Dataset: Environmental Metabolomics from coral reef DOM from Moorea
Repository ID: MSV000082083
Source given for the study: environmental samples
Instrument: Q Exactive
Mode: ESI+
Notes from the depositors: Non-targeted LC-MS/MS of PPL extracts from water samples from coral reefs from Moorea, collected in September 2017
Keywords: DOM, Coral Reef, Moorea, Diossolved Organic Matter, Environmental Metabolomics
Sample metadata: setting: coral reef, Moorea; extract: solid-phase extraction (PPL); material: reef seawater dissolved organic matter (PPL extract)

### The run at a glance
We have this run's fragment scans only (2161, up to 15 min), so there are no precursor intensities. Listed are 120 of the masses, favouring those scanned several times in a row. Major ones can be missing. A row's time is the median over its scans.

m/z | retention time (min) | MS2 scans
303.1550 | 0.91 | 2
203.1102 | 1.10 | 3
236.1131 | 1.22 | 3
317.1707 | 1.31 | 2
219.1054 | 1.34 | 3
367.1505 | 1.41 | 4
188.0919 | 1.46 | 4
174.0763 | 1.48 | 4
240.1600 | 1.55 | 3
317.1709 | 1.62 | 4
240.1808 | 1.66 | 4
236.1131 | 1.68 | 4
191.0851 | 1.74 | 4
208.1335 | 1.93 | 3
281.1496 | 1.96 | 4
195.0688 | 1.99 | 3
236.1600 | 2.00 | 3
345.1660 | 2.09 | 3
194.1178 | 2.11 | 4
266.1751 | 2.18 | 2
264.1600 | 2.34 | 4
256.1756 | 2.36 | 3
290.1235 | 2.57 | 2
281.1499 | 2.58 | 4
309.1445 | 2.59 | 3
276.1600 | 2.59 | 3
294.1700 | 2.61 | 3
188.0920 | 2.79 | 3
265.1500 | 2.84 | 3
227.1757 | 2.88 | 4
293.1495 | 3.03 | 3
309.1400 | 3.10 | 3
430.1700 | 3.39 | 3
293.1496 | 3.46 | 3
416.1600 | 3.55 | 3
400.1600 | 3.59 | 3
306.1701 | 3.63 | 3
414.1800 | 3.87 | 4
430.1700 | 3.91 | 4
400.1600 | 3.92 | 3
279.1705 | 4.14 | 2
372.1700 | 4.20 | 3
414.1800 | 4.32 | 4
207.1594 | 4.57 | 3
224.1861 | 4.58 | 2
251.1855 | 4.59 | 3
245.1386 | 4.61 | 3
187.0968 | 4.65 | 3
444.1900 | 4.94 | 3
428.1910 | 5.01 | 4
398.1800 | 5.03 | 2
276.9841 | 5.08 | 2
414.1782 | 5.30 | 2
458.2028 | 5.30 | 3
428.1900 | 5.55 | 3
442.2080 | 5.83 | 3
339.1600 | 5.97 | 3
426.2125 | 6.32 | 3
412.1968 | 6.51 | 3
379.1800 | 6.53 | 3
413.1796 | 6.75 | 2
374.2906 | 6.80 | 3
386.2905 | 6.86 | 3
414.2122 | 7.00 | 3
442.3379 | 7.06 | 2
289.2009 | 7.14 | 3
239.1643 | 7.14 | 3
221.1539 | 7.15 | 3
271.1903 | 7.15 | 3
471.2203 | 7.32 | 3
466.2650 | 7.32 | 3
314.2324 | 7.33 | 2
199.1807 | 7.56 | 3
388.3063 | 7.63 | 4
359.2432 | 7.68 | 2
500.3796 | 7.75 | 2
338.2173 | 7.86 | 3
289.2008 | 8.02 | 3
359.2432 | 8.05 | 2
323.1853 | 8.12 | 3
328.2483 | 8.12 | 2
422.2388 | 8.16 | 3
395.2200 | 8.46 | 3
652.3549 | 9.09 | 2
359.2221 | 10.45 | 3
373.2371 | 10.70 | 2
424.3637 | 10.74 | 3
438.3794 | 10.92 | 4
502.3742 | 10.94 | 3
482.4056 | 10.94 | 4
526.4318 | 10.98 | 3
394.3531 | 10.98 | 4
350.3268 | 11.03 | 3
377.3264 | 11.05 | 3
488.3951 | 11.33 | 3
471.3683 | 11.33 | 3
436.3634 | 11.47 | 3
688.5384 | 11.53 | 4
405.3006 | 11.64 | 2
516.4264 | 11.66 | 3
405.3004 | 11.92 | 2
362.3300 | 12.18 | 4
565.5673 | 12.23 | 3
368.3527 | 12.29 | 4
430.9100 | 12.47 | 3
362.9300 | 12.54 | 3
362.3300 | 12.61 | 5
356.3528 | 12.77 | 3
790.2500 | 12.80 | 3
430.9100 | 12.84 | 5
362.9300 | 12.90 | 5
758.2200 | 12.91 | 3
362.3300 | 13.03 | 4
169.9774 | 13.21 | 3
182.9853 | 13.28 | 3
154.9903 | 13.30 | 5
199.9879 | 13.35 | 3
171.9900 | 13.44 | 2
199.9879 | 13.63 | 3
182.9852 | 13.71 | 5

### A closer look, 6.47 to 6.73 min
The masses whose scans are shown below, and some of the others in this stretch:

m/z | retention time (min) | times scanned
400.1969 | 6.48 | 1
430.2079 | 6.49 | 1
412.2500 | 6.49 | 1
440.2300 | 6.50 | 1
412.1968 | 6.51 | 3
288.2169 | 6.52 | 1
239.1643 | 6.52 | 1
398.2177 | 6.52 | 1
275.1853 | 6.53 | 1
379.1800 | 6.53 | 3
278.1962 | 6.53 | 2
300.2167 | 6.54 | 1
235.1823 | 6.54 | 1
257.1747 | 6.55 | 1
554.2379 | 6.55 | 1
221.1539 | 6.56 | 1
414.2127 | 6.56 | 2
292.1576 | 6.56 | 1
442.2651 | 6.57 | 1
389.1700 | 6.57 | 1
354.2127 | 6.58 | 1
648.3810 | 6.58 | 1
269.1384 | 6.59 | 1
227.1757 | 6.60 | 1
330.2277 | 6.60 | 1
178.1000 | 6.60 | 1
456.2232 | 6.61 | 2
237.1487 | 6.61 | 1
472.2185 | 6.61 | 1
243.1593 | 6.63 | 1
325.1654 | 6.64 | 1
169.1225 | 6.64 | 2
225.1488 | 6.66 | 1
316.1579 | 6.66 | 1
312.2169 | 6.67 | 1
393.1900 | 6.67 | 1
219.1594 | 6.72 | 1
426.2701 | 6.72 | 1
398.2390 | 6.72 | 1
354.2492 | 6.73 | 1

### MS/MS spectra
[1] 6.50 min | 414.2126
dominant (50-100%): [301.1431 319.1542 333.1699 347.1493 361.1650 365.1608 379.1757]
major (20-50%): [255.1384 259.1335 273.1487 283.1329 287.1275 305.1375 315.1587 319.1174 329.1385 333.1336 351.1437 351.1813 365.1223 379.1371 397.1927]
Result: Ion C20H32NO8+, likely [M+NH4]+ of C20H28O8; structure open.
Peaks: 379.1757 C20H27O7+; 365.1608 C19H25O7+; 361.1650 C20H25O6+; 351.1813 C19H27O6+; 351.1437 C18H23O7+; 347.1493 C19H23O6+; 333.1699 C19H25O5+; 333.1336 C18H21O6+; 329.1385 C19H21O5+; 319.1542 C18H23O5+; 319.1174 C17H19O6+; 315.1587 C19H23O4+; 301.1431 C18H21O4+; 287.1275 C17H19O4+; 283.1329 C18H19O3+; 273.1487 C17H21O3+; 255.1384 C17H19O2+

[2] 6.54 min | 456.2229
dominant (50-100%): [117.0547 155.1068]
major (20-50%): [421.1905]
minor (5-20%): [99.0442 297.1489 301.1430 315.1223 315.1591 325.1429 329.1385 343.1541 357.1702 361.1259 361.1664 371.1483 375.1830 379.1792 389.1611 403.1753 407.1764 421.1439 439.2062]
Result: Ion C22H34NO9+, likely [M+NH4]+ of C22H30O9; structure open.
Peaks: 403.1753 C22H27O7+; 389.1611 C21H25O7+; 371.1483 C21H23O6+; 357.1702 C21H25O5+; 343.1541 C20H23O5+; 329.1385 C19H21O5+; 325.1429 C20H21O4+; 315.1591 C19H23O4+; 297.1489 C19H21O3+; 155.1068 C9H15O2+; 117.0547 C5H9O3+; 99.0442 C5H7O2+

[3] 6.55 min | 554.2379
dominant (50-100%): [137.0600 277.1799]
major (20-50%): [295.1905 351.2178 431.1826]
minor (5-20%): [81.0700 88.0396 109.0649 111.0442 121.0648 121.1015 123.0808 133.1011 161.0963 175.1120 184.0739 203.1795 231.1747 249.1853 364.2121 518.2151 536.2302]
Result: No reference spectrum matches. Candidate ion formulas, none certain: C23H41NO12P+, score 0.49. Small ions: 137.0600 C8H9O2+, 133.1011 C10H13+, 123.0808 C8H11O+, 121.1015 C9H13+, 121.0648 C8H9O+, 111.0442 C6H7O2+, 109.0649 C7H9O+, 88.0396 C3H6NO2+, 81.0700 C6H9+.

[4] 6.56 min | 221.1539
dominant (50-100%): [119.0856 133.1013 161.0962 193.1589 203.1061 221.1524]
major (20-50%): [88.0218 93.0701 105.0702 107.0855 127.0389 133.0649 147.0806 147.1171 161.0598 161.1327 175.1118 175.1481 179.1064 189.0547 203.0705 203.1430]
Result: Ion formula C14H21O2+; adduct and structure open.
Peaks: 221.1524 precursor; 203.1430 C14H19O+; 193.1589 C13H21O+; 179.1064 C11H15O2+; 175.1481 C13H19+; 175.1118 C12H15O+; 161.1327 C12H17+; 161.0962 C11H13O+; 147.1171 C11H15+; 147.0806 C10H11O+; 133.1013 C10H13+; 133.0649 C9H9O+; 119.0856 C9H11+; 107.0855 C8H11+; 105.0702 C8H9+; 93.0701 C7H9+

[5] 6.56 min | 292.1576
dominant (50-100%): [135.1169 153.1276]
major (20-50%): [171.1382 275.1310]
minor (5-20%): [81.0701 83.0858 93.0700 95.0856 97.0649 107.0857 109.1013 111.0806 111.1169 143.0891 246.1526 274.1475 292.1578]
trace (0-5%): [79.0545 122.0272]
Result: Ion formula C13H26NO4S+; adduct and structure open. Likely class: Carboxylic acids and derivatives.
Peaks: 292.1578 precursor; 275.1310 C13H23O4S+; 274.1475 C13H24NO3S+; 246.1526 C12H24NO2S+; 171.1382 C10H19O2+; 153.1276 C10H17O+; 143.0891 C8H15S+; 135.1169 C10H15+; 111.1169 C8H15+; 111.0806 C7H11O+; 109.1013 C8H13+; 107.0857 C8H11+; 97.0649 C6H9O+; 95.0856 C7H11+; 93.0700 C7H9+; 83.0858 C6H11+; 81.0701 C6H9+; 79.0545 C6H7+

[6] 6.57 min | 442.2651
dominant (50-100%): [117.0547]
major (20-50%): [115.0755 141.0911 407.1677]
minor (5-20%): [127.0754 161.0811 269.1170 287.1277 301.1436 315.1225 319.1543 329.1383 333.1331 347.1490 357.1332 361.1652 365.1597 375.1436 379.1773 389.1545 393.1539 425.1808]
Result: Ion C19H40NO10+, likely [M+NH4]+ of C19H36O10; structure open. Likely class: Carboxylic acids and derivatives.
Peaks: 161.0811 C7H13O4+; 141.0911 C8H13O2+; 127.0754 C7H11O2+; 117.0547 C5H9O3+; 115.0755 C6H11O2+

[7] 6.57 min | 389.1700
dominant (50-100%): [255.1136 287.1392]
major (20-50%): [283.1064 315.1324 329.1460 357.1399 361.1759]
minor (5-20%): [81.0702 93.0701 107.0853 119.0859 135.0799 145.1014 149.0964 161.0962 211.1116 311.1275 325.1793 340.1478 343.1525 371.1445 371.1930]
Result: Ion formula probably C20H25N2O6+.
Peaks: 361.1759 C19H25N2O5+; 311.1275 C19H19O4+; 287.1392 C16H19N2O3+; 255.1136 C15H15N2O2+; 211.1116 C15H15O+; 161.0962 C11H13O+; 149.0964 C10H13O+; 145.1014 C11H13+; 135.0799 C9H11O+; 119.0859 C9H11+; 107.0853 C8H11+; 93.0701 C7H9+; 81.0702 C6H9+
Chance of each structure for C20H24N2O6 [M+H]+: COC(=O)CCc1c(-c2[nH]c(C=O)c(C)c2CCC(=O)OC)[nH]c(C=O)c1C (9%); COC(=O)CCc1c(C=O)[nH]c(-c2[nH]c(C=O)c(CCC(=O)OC)c2C)c1C (9%); other (82%)

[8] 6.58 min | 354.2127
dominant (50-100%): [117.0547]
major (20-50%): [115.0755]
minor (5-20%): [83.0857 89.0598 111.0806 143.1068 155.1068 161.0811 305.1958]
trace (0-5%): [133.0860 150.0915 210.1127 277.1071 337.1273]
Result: Ion C15H32NO8+, likely [M+NH4]+ of C15H28O8; structure open.
Peaks: 161.0811 C7H13O4+; 155.1068 C9H15O2+; 150.0915 C9H12NO+; 143.1068 C8H15O2+; 117.0547 C5H9O3+; 115.0755 C6H11O2+; 111.0806 C7H11O+; 89.0598 C4H9O2+; 83.0857 C6H11+

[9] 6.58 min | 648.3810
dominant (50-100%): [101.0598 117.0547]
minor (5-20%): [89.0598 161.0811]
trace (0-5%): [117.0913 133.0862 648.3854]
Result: Ion C28H58NO15+, likely [M+NH4]+ of C28H54O15; structure open. Likely class: Carboxylic acids and derivatives.
Peaks: 648.3854 precursor; 161.0811 C7H13O4+; 133.0862 C6H13O3+; 117.0547 C5H9O3+; 101.0598 C5H9O2+; 89.0598 C4H9O2+
Chance of each structure for C28H54O15 [M+NH4]+: CCOC(=O)CCOCCOCCOCCOCCOCCOCCOCCOCCOCCOCCOCC(=O)OC (11%); COC(=O)CCOCCOCCOCCOCCOCCOCCOCCOCCOCCOCCOCCC(=O)OC (7%); COC(=O)COCCOCCOCCOCCOCCOCCOCCOCCOCCOCCOCCOCC1CO1 (in silico) (6%); CCOC(=O)CCOCCOCCOCCOCCOCCOCCOCCOCCOCCOCCOCCC(=O)O (4%); other (72%)

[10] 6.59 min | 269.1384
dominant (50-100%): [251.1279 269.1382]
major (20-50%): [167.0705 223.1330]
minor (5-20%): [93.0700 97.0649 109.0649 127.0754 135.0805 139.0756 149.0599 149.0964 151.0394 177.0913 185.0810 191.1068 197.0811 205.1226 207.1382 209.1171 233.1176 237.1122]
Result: Ion formula C14H21O5+; adduct and structure open.
Peaks: 269.1382 precursor; 251.1279 C14H19O4+; 237.1122 C13H17O4+; 233.1176 C14H17O3+; 223.1330 C13H19O3+; 209.1171 C12H17O3+; 207.1382 C13H19O2+; 205.1226 C13H17O2+; 197.0811 C10H13O4+; 191.1068 C12H15O2+; 185.0810 C9H13O4+; 177.0913 C11H13O2+; 167.0705 C9H11O3+; 151.0394 C8H7O3+; 149.0964 C10H13O+; 149.0599 C9H9O2+; 139.0756 C8H11O2+; 135.0805 C9H11O+; 127.0754 C7H11O2+; 109.0649 C7H9O+; 97.0649 C6H9O+; 93.0700 C7H9+

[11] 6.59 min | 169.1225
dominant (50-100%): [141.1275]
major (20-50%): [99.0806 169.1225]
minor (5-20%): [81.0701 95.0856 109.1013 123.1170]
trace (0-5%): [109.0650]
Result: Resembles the [M+H]+ spectrum of Safranal (CC1=C(C=O)C(C)(C)CC=C1, m/z 151.1117); the precursor differs by +H2O. (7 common, 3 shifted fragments) Ion formula C10H17O2+. Likely change: water added: a hydrated form, or a less dehydrated ion of the same compound. The formula is firmer than the structure.
Peaks: 169.1225 precursor; 141.1275 C9H17O+; 123.1170 C9H15+; 109.1013 C8H13+; 109.0650 C7H9O+; 99.0806 C6H11O+; 95.0856 C7H11+; 81.0701 C6H9+

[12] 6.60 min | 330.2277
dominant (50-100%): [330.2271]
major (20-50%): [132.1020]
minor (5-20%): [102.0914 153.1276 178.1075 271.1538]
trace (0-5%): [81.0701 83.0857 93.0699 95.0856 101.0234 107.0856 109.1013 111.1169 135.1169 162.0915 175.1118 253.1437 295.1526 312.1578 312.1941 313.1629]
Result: Ion formula C17H32NO5+; adduct and structure open.
Peaks: 330.2271 precursor; 271.1538 C14H23O5+; 253.1437 C14H21O4+; 178.1075 C7H16NO4+; 175.1118 C12H15O+; 162.0915 C10H12NO+; 153.1276 C10H17O+; 135.1169 C10H15+; 132.1020 C6H14NO2+; 111.1169 C8H15+; 109.1013 C8H13+; 107.0856 C8H11+; 102.0914 C5H12NO+; 101.0234 C4H5O3+; 95.0856 C7H11+; 93.0699 C7H9+; 83.0857 C6H11+; 81.0701 C6H9+

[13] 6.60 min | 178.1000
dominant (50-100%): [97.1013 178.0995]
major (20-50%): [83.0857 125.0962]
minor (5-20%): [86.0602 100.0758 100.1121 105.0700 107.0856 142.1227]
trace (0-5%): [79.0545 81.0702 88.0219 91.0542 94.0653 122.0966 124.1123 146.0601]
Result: Tentatively 8-chlorooctanamide, NC(=O)CCCCCCCCl (C8H16ClNO, [M+H]+).
Peaks: 178.0995 precursor; 142.1227 C8H16NO+; 100.1121 C6H14N+; 100.0758 C5H10NO+; 97.1013 C7H13+; 86.0602 C4H8NO+; 83.0857 C6H11+; 81.0702 C6H9+; 79.0545 C6H7+
Chance of each structure for C8H16ClNO [M+H]+: 8-chlorooctanamide, NC(=O)CCCCCCCCl (64%); other (36%)

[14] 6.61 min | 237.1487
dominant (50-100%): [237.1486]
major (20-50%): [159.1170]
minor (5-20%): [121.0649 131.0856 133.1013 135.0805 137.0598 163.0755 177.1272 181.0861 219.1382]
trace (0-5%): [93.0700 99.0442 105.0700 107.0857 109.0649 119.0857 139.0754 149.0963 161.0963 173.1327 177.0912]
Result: Ion formula C14H21O3+; adduct and structure open.
Peaks: 237.1486 precursor; 219.1382 C14H19O2+; 181.0861 C10H13O3+; 177.1272 C12H17O+; 177.0912 C11H13O2+; 173.1327 C13H17+; 163.0755 C10H11O2+; 161.0963 C11H13O+; 159.1170 C12H15+; 149.0963 C10H13O+; 139.0754 C8H11O2+; 137.0598 C8H9O2+; 135.0805 C9H11O+; 133.1013 C10H13+; 131.0856 C10H11+; 121.0649 C8H9O+; 119.0857 C9H11+; 109.0649 C7H9O+; 107.0857 C8H11+; 105.0700 C8H9+; 99.0442 C5H7O2+; 93.0700 C7H9+

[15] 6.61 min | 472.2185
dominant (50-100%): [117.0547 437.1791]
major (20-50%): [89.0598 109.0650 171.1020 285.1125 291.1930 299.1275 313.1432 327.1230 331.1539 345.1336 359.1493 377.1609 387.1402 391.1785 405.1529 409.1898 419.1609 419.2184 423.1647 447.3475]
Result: Ion formula C22H34NO10+; adduct and structure open.
Peaks: 423.1647 C21H27O9+; 377.1609 C20H25O7+; 359.1493 C20H23O6+; 345.1336 C19H21O6+; 331.1539 C19H23O5+; 327.1230 C19H19O5+; 313.1432 C19H21O4+; 171.1020 C9H15O3+; 117.0547 C5H9O3+; 109.0650 C7H9O+; 89.0598 C4H9O2+

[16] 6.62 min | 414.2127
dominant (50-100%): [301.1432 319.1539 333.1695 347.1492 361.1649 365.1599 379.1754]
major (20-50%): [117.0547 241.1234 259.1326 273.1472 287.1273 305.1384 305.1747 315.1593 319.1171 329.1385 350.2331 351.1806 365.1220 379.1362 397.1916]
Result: Ion C20H32NO8+, likely [M+NH4]+ of C20H28O8; structure open.
Peaks: 379.1754 C20H27O7+; 365.1599 C19H25O7+; 361.1649 C20H25O6+; 351.1806 C19H27O6+; 347.1492 C19H23O6+; 333.1695 C19H25O5+; 329.1385 C19H21O5+; 319.1539 C18H23O5+; 319.1171 C17H19O6+; 315.1593 C19H23O4+; 305.1747 C18H25O4+; 305.1384 C17H21O5+; 301.1432 C18H21O4+; 287.1273 C17H19O4+; 117.0547 C5H9O3+

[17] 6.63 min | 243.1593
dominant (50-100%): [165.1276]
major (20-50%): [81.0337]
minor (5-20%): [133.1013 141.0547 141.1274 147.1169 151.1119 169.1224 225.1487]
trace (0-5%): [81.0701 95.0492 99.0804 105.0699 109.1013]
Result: Ion formula C13H23O4+; adduct and structure open.
Peaks: 225.1487 C13H21O3+; 169.1224 C10H17O2+; 165.1276 C11H17O+; 151.1119 C10H15O+; 147.1169 C11H15+; 141.1274 C9H17O+; 141.0547 C7H9O3+; 133.1013 C10H13+; 105.0699 C8H9+; 95.0492 C6H7O+; 81.0701 C6H9+; 81.0337 C5H5O+

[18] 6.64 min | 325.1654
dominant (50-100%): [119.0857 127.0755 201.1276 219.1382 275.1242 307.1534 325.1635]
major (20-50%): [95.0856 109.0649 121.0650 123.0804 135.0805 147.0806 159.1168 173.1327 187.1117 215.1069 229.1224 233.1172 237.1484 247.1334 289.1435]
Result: Ion C17H25O6+, likely [M+H]+ of C17H24O6; structure open.
Peaks: 325.1635 precursor; 307.1534 C17H23O5+; 289.1435 C17H21O4+; 247.1334 C15H19O3+; 237.1484 C14H21O3+; 233.1172 C14H17O3+; 229.1224 C15H17O2+; 219.1382 C14H19O2+; 215.1069 C14H15O2+; 201.1276 C14H17O+; 187.1117 C13H15O+; 173.1327 C13H17+; 159.1168 C12H15+; 147.0806 C10H11O+; 135.0805 C9H11O+; 127.0755 C7H11O2+; 123.0804 C8H11O+; 121.0650 C8H9O+; 119.0857 C9H11+; 109.0649 C7H9O+; 95.0856 C7H11+

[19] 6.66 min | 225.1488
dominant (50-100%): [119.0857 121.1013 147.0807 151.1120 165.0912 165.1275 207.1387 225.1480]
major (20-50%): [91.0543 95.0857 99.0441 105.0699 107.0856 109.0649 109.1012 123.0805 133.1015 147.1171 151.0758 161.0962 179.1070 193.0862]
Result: Ion formula C13H21O3+; adduct and structure open.
Peaks: 225.1480 precursor; 207.1387 C13H19O2+; 179.1070 C11H15O2+; 165.1275 C11H17O+; 165.0912 C10H13O2+; 161.0962 C11H13O+; 151.1120 C10H15O+; 151.0758 C9H11O2+; 147.1171 C11H15+; 147.0807 C10H11O+; 133.1015 C10H13+; 123.0805 C8H11O+; 121.1013 C9H13+; 119.0857 C9H11+; 109.1012 C8H13+; 109.0649 C7H9O+; 107.0856 C8H11+; 105.0699 C8H9+; 99.0441 C5H7O2+; 95.0857 C7H11+; 91.0543 C7H7+

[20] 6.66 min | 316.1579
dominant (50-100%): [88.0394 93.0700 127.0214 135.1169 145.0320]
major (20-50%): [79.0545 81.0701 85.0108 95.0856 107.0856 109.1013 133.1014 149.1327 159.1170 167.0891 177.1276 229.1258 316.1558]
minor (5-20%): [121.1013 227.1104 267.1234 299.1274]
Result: Ion formula probably C15H26NO4S+.
Peaks: 316.1558 precursor; 229.1258 C12H21O2S+; 227.1104 C12H19O2S+; 177.1276 C12H17O+; 167.0891 C10H15S+; 159.1170 C12H15+; 149.1327 C11H17+; 145.0320 C6H9O2S+; 135.1169 C10H15+; 133.1014 C10H13+; 127.0214 C6H7OS+; 121.1013 C9H13+; 109.1013 C8H13+; 107.0856 C8H11+; 95.0856 C7H11+; 93.0700 C7H9+; 88.0394 C3H6NO2+; 85.0108 C4H5S+; 81.0701 C6H9+; 79.0545 C6H7+

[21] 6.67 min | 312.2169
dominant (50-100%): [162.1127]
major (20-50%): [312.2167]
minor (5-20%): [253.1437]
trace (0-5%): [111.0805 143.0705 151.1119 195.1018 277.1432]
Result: Ion formula probably C17H30NO4+. Likely class: Fatty Acyls.
Peaks: 312.2167 precursor; 253.1437 C14H21O4+; 195.1018 C11H15O3+; 162.1127 C7H16NO3+; 151.1119 C10H15O+; 111.0805 C7H11O+

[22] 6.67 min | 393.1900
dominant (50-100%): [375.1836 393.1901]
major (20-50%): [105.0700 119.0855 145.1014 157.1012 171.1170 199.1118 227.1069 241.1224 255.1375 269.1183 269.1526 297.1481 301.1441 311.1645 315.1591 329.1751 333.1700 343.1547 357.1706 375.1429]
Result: Ion C21H29O7+, likely [M+H]+ of C21H28O7; structure open.
Peaks: 393.1901 precursor; 357.1706 C21H25O5+; 343.1547 C20H23O5+; 333.1700 C19H25O5+; 329.1751 C20H25O4+; 315.1591 C19H23O4+; 311.1645 C20H23O3+; 301.1441 C18H21O4+; 297.1481 C19H21O3+; 255.1375 C17H19O2+; 241.1224 C16H17O2+; 227.1069 C15H15O2+; 199.1118 C14H15O+; 171.1170 C13H15+; 157.1012 C12H13+; 145.1014 C11H13+; 119.0855 C9H11+; 105.0700 C8H9+

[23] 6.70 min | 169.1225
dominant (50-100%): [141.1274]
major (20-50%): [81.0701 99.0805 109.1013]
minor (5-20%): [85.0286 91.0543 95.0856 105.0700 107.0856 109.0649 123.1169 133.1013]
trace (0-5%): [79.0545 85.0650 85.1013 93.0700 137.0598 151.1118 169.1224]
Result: Ion formula C10H17O2+; adduct and structure open.
Peaks: 169.1224 precursor; 141.1274 C9H17O+; 133.1013 C10H13+; 123.1169 C9H15+; 109.1013 C8H13+; 109.0649 C7H9O+; 107.0856 C8H11+; 105.0700 C8H9+; 99.0805 C6H11O+; 95.0856 C7H11+; 93.0700 C7H9+; 91.0543 C7H7+; 85.1013 C6H13+; 85.0650 C5H9O+; 85.0286 C4H5O2+; 81.0701 C6H9+

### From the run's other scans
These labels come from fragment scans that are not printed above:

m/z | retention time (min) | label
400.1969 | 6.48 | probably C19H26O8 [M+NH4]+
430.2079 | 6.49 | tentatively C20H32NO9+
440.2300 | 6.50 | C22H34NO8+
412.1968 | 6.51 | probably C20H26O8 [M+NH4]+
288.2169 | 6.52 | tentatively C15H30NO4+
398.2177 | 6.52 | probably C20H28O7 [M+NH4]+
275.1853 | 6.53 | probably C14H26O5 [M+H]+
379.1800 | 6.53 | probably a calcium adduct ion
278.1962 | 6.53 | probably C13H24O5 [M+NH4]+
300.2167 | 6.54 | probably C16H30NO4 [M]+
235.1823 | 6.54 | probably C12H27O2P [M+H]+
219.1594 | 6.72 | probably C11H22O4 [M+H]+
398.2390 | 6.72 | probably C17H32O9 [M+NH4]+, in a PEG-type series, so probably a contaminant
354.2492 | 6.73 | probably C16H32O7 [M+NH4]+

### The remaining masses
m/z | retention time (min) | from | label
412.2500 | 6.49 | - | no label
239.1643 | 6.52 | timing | probably [M+H-2H2O]+ of the molecule that gives 275.1853 (C14H26O5)
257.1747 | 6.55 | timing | probably [M+H-H2O]+ of the molecule that gives 275.1853 (C14H26O5)
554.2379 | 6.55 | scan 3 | no label
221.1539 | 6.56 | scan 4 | C14H21O2+
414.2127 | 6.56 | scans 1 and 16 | probably C20H28O8 [M+NH4]+
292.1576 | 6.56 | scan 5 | C13H26NO4S+
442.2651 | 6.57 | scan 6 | probably C19H36O10 [M+NH4]+, in a PEG-type series, so probably a contaminant
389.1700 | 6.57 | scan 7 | tentatively C20H25N2O6+
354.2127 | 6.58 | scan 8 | probably C15H28O8 [M+NH4]+, in a PEG-type series, so probably a contaminant
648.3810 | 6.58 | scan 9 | probably C28H54O15 [M+NH4]+
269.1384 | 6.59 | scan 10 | C14H21O5+
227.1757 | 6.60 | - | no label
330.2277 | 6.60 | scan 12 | C17H32NO5+
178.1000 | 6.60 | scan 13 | tentatively 8-chlorooctanamide, C8H16ClNO [M+H]+
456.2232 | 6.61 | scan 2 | probably C22H30O9 [M+NH4]+
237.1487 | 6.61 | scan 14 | C14H21O3+
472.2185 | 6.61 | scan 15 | C22H34NO10+
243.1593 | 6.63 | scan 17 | C13H23O4+
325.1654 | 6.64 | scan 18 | probably C17H24O6 [M+H]+
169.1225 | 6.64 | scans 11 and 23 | C10H17O2+
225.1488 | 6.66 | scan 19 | C13H21O3+
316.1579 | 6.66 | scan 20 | tentatively C15H26NO4S+
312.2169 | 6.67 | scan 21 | tentatively C17H30NO4+
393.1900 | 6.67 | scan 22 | probably C21H28O7 [M+H]+
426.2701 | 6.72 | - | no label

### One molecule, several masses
- At 6.53 min, 3 masses probably come from one molecule, C14H26O5: 275.1853 [M+H]+, 257.1747 [M+H-H2O]+ and 239.1643 [M+H-2H2O]+.